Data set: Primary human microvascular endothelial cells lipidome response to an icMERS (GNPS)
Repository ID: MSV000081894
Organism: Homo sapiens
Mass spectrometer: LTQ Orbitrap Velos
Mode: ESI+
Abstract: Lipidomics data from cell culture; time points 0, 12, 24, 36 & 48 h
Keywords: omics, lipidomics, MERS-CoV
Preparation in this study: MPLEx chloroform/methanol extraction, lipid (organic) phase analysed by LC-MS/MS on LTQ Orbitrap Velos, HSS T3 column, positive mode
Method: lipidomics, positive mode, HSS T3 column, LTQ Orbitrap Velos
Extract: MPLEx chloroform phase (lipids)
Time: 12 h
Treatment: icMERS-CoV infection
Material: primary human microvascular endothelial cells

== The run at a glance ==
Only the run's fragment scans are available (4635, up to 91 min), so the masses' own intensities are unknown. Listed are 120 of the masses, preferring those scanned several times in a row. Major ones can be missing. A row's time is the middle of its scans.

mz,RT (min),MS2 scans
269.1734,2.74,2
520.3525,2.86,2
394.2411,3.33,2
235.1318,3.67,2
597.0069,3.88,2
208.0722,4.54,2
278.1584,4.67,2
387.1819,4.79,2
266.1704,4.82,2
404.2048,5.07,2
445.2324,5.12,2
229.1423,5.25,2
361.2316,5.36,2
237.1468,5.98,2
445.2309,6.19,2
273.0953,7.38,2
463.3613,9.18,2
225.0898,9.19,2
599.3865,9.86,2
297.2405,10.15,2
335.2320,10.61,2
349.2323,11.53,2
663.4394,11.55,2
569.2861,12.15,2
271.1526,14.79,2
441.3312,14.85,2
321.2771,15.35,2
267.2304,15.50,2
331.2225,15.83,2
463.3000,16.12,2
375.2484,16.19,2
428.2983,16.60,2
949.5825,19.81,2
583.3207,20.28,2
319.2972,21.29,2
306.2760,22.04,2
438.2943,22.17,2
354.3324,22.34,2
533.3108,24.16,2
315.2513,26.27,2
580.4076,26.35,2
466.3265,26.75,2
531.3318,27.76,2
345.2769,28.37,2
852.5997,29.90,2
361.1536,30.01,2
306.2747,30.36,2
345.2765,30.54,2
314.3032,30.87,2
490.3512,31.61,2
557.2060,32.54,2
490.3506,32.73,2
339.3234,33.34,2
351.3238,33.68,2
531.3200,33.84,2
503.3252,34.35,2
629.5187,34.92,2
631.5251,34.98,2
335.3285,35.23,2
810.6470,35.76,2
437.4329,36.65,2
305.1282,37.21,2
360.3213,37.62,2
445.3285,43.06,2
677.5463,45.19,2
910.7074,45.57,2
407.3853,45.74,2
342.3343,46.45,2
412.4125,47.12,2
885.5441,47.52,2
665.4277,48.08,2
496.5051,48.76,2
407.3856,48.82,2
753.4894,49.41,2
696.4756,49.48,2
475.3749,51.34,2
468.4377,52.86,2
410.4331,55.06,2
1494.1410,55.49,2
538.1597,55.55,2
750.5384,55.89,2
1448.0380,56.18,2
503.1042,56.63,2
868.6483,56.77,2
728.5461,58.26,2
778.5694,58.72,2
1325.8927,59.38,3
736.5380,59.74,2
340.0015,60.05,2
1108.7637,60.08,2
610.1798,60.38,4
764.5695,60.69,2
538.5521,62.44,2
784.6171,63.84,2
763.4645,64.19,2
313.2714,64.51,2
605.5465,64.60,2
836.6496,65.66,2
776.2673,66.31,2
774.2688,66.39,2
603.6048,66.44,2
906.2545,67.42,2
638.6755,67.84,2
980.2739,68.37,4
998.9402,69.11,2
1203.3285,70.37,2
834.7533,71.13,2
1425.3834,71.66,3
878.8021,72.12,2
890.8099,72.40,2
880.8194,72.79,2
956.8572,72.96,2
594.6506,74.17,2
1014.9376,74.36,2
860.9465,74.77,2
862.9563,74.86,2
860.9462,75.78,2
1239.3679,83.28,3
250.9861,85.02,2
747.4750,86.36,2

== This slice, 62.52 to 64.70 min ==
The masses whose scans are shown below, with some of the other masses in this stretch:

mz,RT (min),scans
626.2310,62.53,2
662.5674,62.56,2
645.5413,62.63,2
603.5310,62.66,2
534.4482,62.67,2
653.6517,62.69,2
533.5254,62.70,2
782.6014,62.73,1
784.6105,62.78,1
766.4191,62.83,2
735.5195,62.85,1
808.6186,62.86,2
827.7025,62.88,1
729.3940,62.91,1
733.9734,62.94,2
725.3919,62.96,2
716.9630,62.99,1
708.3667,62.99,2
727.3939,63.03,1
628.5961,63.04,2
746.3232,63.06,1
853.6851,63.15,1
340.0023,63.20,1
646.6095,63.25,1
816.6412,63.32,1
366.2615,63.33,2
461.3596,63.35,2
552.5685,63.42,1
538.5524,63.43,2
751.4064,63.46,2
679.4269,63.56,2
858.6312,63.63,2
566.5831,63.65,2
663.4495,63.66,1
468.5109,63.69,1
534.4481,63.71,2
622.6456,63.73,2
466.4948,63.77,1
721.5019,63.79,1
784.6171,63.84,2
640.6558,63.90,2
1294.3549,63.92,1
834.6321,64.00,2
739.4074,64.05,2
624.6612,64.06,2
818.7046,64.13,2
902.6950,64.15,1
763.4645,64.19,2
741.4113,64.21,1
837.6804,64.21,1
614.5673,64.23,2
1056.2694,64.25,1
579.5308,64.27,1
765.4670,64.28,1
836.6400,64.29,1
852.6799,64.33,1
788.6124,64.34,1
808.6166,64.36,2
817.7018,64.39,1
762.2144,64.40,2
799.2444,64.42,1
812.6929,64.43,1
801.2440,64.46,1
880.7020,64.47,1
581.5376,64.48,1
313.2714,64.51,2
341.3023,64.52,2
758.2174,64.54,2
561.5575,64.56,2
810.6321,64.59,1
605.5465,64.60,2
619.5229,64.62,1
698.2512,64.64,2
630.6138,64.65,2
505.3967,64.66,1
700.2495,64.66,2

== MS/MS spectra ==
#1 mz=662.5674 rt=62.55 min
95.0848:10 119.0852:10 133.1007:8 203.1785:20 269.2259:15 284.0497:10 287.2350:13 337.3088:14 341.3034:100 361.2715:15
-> Level 3: C41H72O5 | [M+NH4]+ | DG 18:0_20:4 or isomer. Compound class: diacylglycerol.
Peaks:
  361.2715 C23H37O3+
  341.3034 C21H41O3+
  287.2350 C20H31O+
  269.2259 C20H29+
  203.1785 C15H23+
  133.1007 C10H13+
  119.0852 C9H11+
  95.0848 C7H11+

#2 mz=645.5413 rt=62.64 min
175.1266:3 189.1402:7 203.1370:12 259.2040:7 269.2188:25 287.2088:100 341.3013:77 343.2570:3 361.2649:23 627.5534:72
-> Comes out with scan 1, and the two masses fit one molecule, C41H72O5, as [M+NH4]+ there and [M+H]+ here. The ion is then C41H73O5+.

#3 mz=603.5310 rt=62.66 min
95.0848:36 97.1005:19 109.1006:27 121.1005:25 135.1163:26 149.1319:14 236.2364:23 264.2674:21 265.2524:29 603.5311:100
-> Likely formula C39H72O5 ([M+H-H2O]+, ion C39H71O4+). (p = 0.94). Likely class: Glycerolipids.
Peaks:
  603.5311 C39H71O4+ (precursor)
  265.2524 C18H33O+
  149.1319 C11H17+
  135.1163 C10H15+
  121.1005 C9H13+
  109.1006 C8H13+
  97.1005 C7H13+
  95.0848 C7H11+

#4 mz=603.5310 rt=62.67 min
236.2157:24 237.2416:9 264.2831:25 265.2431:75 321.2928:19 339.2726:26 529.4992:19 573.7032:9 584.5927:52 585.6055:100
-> Best ion formula, uncertain: C39H71O4+. A better scan would help confirm this.

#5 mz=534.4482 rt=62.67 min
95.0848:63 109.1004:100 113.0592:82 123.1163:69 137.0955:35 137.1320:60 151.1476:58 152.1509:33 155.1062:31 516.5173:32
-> Best ion formula, uncertain: C33H60NO4+. (p = 0.68).
Peaks:
  155.1062 C9H15O2+
  151.1476 C11H19+
  137.1320 C10H17+
  137.0955 C9H13O+
  123.1163 C9H15+
  113.0592 C6H9O2+
  109.1004 C8H13+
  95.0848 C7H11+

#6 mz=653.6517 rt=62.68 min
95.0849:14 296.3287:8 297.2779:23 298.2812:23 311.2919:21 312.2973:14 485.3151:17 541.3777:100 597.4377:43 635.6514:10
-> By mass alone: 95.0849 C7H11+.

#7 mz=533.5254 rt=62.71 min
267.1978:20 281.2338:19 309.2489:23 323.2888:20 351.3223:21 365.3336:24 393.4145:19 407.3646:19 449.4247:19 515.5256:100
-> Ion formula C36H69O2+; adduct and structure open. A better scan would help confirm this. Much of the strong signal is not assigned to this ion.

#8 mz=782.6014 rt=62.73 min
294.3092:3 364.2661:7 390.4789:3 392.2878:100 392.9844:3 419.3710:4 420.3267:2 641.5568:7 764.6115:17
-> Best ion formula, uncertain: C45H85NO7P+. A better scan would help confirm this. Much of the strong signal is not assigned to this ion.

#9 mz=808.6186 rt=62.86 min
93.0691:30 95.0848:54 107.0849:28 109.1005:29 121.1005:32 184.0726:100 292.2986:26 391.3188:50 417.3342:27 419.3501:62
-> Ion formula C47H87NO7P+; adduct and structure open. (p = 0.96). Likely class: Glycerophospholipids.
Peaks:
  419.3501 C27H47O3+
  417.3342 C27H45O3+
  391.3188 C25H43O3+
  292.2986 C20H38N+
  184.0726 C5H15NO4P+
  121.1005 C9H13+
  109.1005 C8H13+
  107.0849 C8H11+
  95.0848 C7H11+
  93.0691 C7H9+

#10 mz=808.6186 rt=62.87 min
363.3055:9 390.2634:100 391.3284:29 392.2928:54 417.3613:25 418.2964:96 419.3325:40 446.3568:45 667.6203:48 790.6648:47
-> Ion formula C47H87NO7P+; adduct and structure open. (p = 0.94). Likely class: Glycerophospholipids. A better scan would help confirm this.
Peaks:
  392.2928 C27H38NO+
  390.2634 C23H36NO4+

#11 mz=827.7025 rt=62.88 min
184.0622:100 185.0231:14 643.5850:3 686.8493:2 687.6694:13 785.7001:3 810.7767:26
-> Probably HexCer 42:2;O2, C48H91NO8, as [M+NH4]+. A better scan would help confirm this. (p = 0.74).
Peaks:
  184.0622 C11H8N2O+•

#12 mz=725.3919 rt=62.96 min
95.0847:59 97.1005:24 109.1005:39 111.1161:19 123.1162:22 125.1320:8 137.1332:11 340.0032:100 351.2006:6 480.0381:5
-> By mass alone: 125.1320 C9H17+, 123.1162 C9H15+, 111.1161 C8H15+, 109.1005 C8H13+, 97.1005 C7H13+, 95.0847 C7H11+.

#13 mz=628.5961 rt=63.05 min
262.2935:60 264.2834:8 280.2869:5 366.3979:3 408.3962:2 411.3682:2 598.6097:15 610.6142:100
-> Ion formula C42H78NO2+; adduct and structure open. A better scan would help confirm this. Much of the strong signal is not assigned to this ion.

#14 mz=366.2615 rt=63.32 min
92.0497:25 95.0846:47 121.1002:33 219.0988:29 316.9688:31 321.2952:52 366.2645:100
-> Best ion formula, uncertain: C21H36NO4+.

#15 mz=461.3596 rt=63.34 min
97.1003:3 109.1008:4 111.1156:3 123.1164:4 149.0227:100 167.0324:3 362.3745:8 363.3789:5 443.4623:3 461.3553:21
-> Likely formula C29H48O4 ([M+H]+, ion C29H49O4+). (p = 0.84). Likely class: Benzene and substituted derivatives. A better scan would help confirm this.
Candidates for C29H48O4 [M+H]+, with the chance of each:
  1-O-decyl 2-O-undecyl benzene-1,2-dicarboxylate, CCCCCCCCCCCOC(=O)c1ccccc1C(=O)OCCCCCCCCCC: 0.18
  2-henicosoxycarbonylbenzoic acid, CCCCCCCCCCCCCCCCCCCCCOC(=O)c1ccccc1C(=O)O: 0.07
  1-O-decyl 2-O-(9-methyldecyl) benzene-1,2-dicarboxylate, CCCCCCCCCCOC(=O)c1ccccc1C(=O)OCCCCCCCCC(C)C: 0.03
  none of these: 0.72
Peaks:
  461.3553 C29H49O4+ (precursor)
  149.0227 C8H5O3+

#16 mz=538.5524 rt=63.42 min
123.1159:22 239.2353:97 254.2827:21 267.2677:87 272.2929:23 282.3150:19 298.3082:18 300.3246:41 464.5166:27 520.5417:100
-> Likely formula C35H71NO2 ([M+H]+, ion C35H72NO2+). (p = 0.84).
Candidates for C35H71NO2 [M+H]+, with the chance of each:
  2-(heptadecylamino)octadec-4-ene-1,3-diol, CCCCCCCCCCCCCC=CC(O)C(CO)NCCCCCCCCCCCCCCCCC: 0.14
  none of these: 0.86
Peaks:
  520.5417 C35H70NO+ (H2O lost)
  464.5166 C32H66N+ (C3H6O2 lost)
  300.3246 C19H42NO+
  298.3082 C19H40NO+
  282.3150 C19H40N+
  272.2929 C17H38NO+
  267.2677 C18H35O+
  254.2827 C17H36N+
  239.2353 C16H31O+
  123.1159 C9H15+

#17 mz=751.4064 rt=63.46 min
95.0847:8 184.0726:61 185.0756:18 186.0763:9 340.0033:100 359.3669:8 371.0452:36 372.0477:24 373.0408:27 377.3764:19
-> By mass alone: 95.0847 C7H11+.

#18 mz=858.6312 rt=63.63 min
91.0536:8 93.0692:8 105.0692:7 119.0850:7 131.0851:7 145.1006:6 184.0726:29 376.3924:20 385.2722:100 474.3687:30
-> Ion formula C51H89NO7P+; adduct and structure open. (p = 0.98). Likely class: Glycerophospholipids.
Peaks:
  385.2722 C25H37O3+
  376.3924 C26H50N+
  184.0726 C5H15NO4P+
  145.1006 C11H13+
  131.0851 C10H11+
  119.0850 C9H11+
  105.0692 C8H9+
  93.0692 C7H9+
  91.0536 C7H7+

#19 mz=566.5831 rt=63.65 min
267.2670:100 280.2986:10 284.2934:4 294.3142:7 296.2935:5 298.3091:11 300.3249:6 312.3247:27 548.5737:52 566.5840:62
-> Likely formula C37H75NO2 ([M+H]+, ion C37H76NO2+). (p = 0.91).
Peaks:
  566.5840 C37H76NO2+ (precursor)
  548.5737 C37H74NO+ (H2O lost)
  312.3247 C20H42NO+
  300.3249 C19H42NO+
  298.3091 C19H40NO+
  296.2935 C19H38NO+
  294.3142 C20H40N+
  280.2986 C19H38N+
  267.2670 C18H35O+

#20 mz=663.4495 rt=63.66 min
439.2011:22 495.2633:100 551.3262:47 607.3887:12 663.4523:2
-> Neutral formula C42H63O4P ([M+H]+); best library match Tris(2,4-di-tert-butylphenyl)phosphate, SMILES C(C)(C)(C)c1cc(C(C)(C)C)ccc1OP(=O)(Oc1ccc(C(C)(C)C)cc1C(C)(C)C)Oc1ccc(C(C)(C)C)cc1C(C)(C)C. No standard was run, so an isomer is possible. Compound class: Organic phosphoric acids and derivatives.
Peaks:
  663.4523 C42H64O4P+ (precursor)
  607.3887 C38H56O4P+ (C4H8 lost)
  551.3262 C34H48O4P+
  495.2633 C30H40O4P+
  439.2011 C26H32O4P+

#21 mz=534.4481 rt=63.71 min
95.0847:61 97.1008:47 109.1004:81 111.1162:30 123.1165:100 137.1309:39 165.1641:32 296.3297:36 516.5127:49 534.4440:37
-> Best ion formula, uncertain: C33H60NO4+. (p = 0.81).
Peaks:
  534.4440 C33H60NO4+ (precursor)
  296.3297 C20H42N+
  137.1309 C10H17+
  123.1165 C9H15+
  111.1162 C8H15+
  109.1004 C8H13+
  97.1008 C7H13+
  95.0847 C7H11+

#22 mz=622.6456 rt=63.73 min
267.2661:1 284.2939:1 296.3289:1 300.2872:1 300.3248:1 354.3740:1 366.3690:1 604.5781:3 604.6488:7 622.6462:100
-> Best ion formula, uncertain: C41H84NO2+. A better scan would help confirm this.

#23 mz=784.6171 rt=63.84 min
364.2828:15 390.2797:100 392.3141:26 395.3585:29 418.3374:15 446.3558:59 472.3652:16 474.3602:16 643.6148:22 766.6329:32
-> Best ion formula, uncertain: C45H87NO7P+.

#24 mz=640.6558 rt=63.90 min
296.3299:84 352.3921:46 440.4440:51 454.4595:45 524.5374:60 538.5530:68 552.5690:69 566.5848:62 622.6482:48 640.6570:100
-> Ion C41H86NO3+; neutral C41H85NO3, RDBE 0; structure open.
Peaks:
  640.6570 C41H86NO3+ (precursor)
  622.6482 C41H84NO2+ (H2O lost)
  566.5848 C37H76NO2+ (C4H10O lost)
  552.5690 C36H74NO2+ (C5H12O lost)
  538.5530 C35H72NO2+
  524.5374 C34H70NO2+
  454.4595 C29H60NO2+
  440.4440 C28H58NO2+
  352.3921 C24H50N+
  296.3299 C20H42N+

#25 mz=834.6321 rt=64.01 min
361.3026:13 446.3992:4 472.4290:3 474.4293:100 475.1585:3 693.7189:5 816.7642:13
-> Ion formula C49H89NO7P+; adduct and structure open. (p = 0.91). Likely class: Glycerophospholipids. A better scan would help confirm this.
Peaks:
  474.4293 C31H56NO2+

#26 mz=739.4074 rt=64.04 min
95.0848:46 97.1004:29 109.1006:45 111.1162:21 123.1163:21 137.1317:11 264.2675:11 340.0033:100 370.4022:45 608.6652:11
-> By mass alone: 137.1317 C10H17+, 123.1163 C9H15+, 111.1162 C8H15+, 109.1006 C8H13+, 97.1004 C7H13+, 95.0848 C7H11+.

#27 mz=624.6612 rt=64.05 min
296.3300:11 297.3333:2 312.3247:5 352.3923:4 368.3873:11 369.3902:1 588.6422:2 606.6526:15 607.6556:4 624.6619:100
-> Likely formula C41H85NO2 ([M+H]+, ion C41H86NO2+). (p = 0.90).
Peaks:
  624.6619 C41H86NO2+ (precursor)
  606.6526 C41H84NO+ (H2O lost)
  588.6422 C41H82N+ (2 H2O lost)
  368.3873 C24H50NO+
  352.3923 C24H50N+
  312.3247 C20H42NO+
  296.3300 C20H42N+

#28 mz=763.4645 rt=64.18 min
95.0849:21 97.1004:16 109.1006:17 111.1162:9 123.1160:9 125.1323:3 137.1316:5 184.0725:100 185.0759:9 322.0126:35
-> By mass alone: 137.1316 C10H17+, 123.1160 C9H15+, 111.1162 C8H15+, 109.1006 C8H13+, 97.1004 C7H13+, 95.0849 C7H11+.

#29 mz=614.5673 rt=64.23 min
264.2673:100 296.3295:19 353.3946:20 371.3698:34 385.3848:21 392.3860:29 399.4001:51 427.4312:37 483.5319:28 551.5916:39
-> Ion formula C37H76NO5+; adduct and structure open. A better scan would help confirm this.

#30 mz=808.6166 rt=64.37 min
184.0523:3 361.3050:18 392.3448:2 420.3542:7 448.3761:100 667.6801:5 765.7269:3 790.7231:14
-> Ion formula C47H87NO7P+; adduct and structure open. (p = 0.97). Likely class: Glycerophospholipids. A better scan would help confirm this.
Peaks:
  448.3761 C28H50NO3+

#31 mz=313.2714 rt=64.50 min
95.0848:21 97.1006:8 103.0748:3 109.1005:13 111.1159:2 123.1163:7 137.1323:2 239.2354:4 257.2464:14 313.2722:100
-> Ion formula C19H37O3+; adduct and structure open. (p = 1.00). Likely class: Glycerolipids.
Peaks:
  313.2722 C19H37O3+ (precursor)
  257.2464 C16H33O2+ (C3H4O lost)
  239.2354 C16H31O+ (C3H6O2 lost)
  137.1323 C10H17+
  123.1163 C9H15+
  111.1159 C8H15+
  109.1005 C8H13+
  103.0748 C5H11O2+
  97.1006 C7H13+
  95.0848 C7H11+

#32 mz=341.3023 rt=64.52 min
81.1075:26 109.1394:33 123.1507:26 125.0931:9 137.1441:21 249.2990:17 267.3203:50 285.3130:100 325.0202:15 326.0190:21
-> Ion formula C21H41O3+; adduct and structure open. A better scan would help confirm this.

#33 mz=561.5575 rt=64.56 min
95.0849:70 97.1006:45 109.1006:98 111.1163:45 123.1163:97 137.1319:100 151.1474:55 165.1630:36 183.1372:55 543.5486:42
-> Best ion formula, uncertain: C38H73O2+. (p = 0.78).
Peaks:
  543.5486 C38H71O+ (H2O lost)
  183.1372 C11H19O2+
  165.1630 C12H21+
  151.1474 C11H19+
  137.1319 C10H17+
  123.1163 C9H15+
  111.1163 C8H15+
  109.1006 C8H13+
  97.1006 C7H13+
  95.0849 C7H11+

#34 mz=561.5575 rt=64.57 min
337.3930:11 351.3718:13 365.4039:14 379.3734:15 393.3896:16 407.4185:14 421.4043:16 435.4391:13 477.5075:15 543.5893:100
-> Best ion formula, uncertain: C38H73O2+. A better scan would help confirm this. Much of the strong signal is not assigned to this ion.

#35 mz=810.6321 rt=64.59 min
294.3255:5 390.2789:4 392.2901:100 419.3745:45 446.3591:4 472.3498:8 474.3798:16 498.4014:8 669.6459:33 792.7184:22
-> Best ion formula, uncertain: C47H89NO7P+. (p = 0.68). Likely class: Glycerophospholipids.
Peaks:
  446.3591 C28H48NO3+
  419.3745 C27H49NO2+•
  392.2901 C20H43NO4P+
  390.2789 C27H36NO+

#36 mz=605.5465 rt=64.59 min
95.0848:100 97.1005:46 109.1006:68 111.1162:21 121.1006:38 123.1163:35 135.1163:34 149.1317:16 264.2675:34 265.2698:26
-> Likely formula C39H74O5 ([M+H-H2O]+, ion C39H73O4+). (p = 0.92). Likely class: Glycerolipids.
Peaks:
  149.1317 C11H17+
  135.1163 C10H15+
  123.1163 C9H15+
  121.1006 C9H13+
  111.1162 C8H15+
  109.1006 C8H13+
  97.1005 C7H13+
  95.0848 C7H11+

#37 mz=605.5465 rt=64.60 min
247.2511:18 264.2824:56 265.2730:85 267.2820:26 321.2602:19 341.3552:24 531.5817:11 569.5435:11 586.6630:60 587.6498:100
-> Ion formula C39H73O4+; adduct and structure open. A better scan would help confirm this.

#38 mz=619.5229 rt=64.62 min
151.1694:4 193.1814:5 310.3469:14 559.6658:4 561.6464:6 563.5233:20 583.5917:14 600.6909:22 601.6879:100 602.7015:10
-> Likely inorganic or metal-containing ion. (p = 0.65)

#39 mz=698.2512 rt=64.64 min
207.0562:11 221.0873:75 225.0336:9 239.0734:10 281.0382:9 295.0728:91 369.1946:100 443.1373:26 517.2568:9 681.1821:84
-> Likely siloxane background ion. A better scan would help confirm this. (p = 0.93)

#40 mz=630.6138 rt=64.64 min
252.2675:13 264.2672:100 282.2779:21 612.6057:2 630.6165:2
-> A weak lead: Cer 42:2;O2, C42H81NO3, [M+H-H2O]+. (p = 0.67).
Peaks:
  630.6165 C42H80NO2+ (precursor)
  282.2779 C18H36NO+
  264.2672 C18H34N+
  252.2675 C17H34N+

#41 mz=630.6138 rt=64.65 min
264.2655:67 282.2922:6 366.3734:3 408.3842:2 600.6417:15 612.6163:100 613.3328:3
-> The fragments point to ceramide: Cer 18:1;O2/24:1, C42H81NO3, [M+H-H2O]+.

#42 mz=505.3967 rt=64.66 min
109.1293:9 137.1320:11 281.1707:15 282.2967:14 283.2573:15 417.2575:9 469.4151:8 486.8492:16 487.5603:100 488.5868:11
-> Likely siloxane background ion. A better scan would help confirm this. (p = 0.93)

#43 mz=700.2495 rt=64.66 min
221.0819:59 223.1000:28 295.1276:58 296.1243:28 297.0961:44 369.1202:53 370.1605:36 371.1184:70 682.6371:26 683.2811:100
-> Likely siloxane background ion. A better scan would help confirm this. (p = 0.93)

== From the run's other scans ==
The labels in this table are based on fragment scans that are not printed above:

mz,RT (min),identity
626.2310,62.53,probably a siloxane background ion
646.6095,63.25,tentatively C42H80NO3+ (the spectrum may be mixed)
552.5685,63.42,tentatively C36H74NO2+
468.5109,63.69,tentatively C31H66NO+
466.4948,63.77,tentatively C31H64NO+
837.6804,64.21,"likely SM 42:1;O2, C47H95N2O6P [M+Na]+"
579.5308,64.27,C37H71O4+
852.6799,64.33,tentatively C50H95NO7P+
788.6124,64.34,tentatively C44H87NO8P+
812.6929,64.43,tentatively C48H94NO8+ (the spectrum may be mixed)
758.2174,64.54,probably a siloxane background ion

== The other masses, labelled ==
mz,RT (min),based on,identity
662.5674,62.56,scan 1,"tentatively DG 18:0_20:4 or an isomer, C41H72O5 [M+NH4]+"
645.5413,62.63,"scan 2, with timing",probably [M+H]+ of the molecule that gives 662.5674 (tentatively DG 18:0_20:4 or an isomer)
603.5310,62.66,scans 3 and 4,probably C39H72O5 [M+H-H2O]+
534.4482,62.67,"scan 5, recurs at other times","tentatively C33H60NO4+ (perhaps background, or a peak's tail)"
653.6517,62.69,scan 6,no label
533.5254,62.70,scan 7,probably C36H69O2+ (the spectrum may be mixed)
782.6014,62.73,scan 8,tentatively C45H85NO7P+ (the spectrum may be mixed)
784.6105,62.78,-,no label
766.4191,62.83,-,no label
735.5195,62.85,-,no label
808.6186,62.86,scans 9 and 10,C47H87NO7P+
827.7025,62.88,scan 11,"likely HexCer 42:2;O2, C48H91NO8 [M+NH4]+"
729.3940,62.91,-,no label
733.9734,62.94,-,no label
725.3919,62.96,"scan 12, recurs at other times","no label (perhaps background, or a peak's tail)"
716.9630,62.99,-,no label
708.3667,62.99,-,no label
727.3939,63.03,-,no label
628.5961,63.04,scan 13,probably C42H78NO2+ (the spectrum may be mixed)
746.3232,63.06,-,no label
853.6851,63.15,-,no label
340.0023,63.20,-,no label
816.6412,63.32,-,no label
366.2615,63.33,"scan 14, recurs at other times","tentatively C21H36NO4+ (perhaps background, or a peak's tail)"
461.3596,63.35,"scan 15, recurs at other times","probably C29H48O4 [M+H]+ (perhaps background, or a peak's tail)"
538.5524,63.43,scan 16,probably C35H71NO2 [M+H]+
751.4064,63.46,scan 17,no label
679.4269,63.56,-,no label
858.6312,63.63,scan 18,C51H89NO7P+
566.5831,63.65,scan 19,probably C37H75NO2 [M+H]+
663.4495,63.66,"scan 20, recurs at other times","putatively Tris(2,4-di-tert-butylphenyl)phosphate, C42H63O4P [M+H]+, usually a lab contaminant (perhaps background, or a peak's tail)"
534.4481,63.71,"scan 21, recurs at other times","tentatively C33H60NO4+ (perhaps background, or a peak's tail)"
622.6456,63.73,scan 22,tentatively C41H84NO2+
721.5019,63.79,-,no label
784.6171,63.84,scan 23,tentatively C45H87NO7P+
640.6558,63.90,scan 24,C41H86NO3+
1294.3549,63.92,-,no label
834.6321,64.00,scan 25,probably C49H89NO7P+
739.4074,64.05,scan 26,no label
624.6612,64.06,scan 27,probably C41H85NO2 [M+H]+
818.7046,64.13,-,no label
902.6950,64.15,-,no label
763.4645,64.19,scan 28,no label
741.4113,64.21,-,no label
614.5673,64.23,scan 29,probably C37H76NO5+
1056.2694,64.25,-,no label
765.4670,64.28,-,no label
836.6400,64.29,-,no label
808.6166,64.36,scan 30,probably C47H87NO7P+
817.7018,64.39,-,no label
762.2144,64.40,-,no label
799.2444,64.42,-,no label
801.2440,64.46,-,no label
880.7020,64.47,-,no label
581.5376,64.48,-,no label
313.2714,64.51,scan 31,C19H37O3+
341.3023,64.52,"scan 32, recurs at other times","probably C21H41O3+ (perhaps background, or a peak's tail)"
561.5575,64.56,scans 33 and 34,tentatively C38H73O2+
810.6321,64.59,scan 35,tentatively C47H89NO7P+
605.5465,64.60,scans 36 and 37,probably C39H74O5 [M+H-H2O]+
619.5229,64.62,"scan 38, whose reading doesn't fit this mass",no label
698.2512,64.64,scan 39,probably a siloxane background ion
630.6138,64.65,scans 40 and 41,"Cer 18:1;O2/24:1, C42H81NO3 [M+H-H2O]+"
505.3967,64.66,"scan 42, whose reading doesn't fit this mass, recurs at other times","no label (perhaps background, or a peak's tail)"
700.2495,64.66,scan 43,probably a siloxane background ion

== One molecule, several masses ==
- At 62.56 min, 2 masses probably come from one molecule, tentatively DG 18:0_20:4 or an isomer (C41H72O5): 662.5674 [M+NH4]+ and 645.5413 [M+H]+.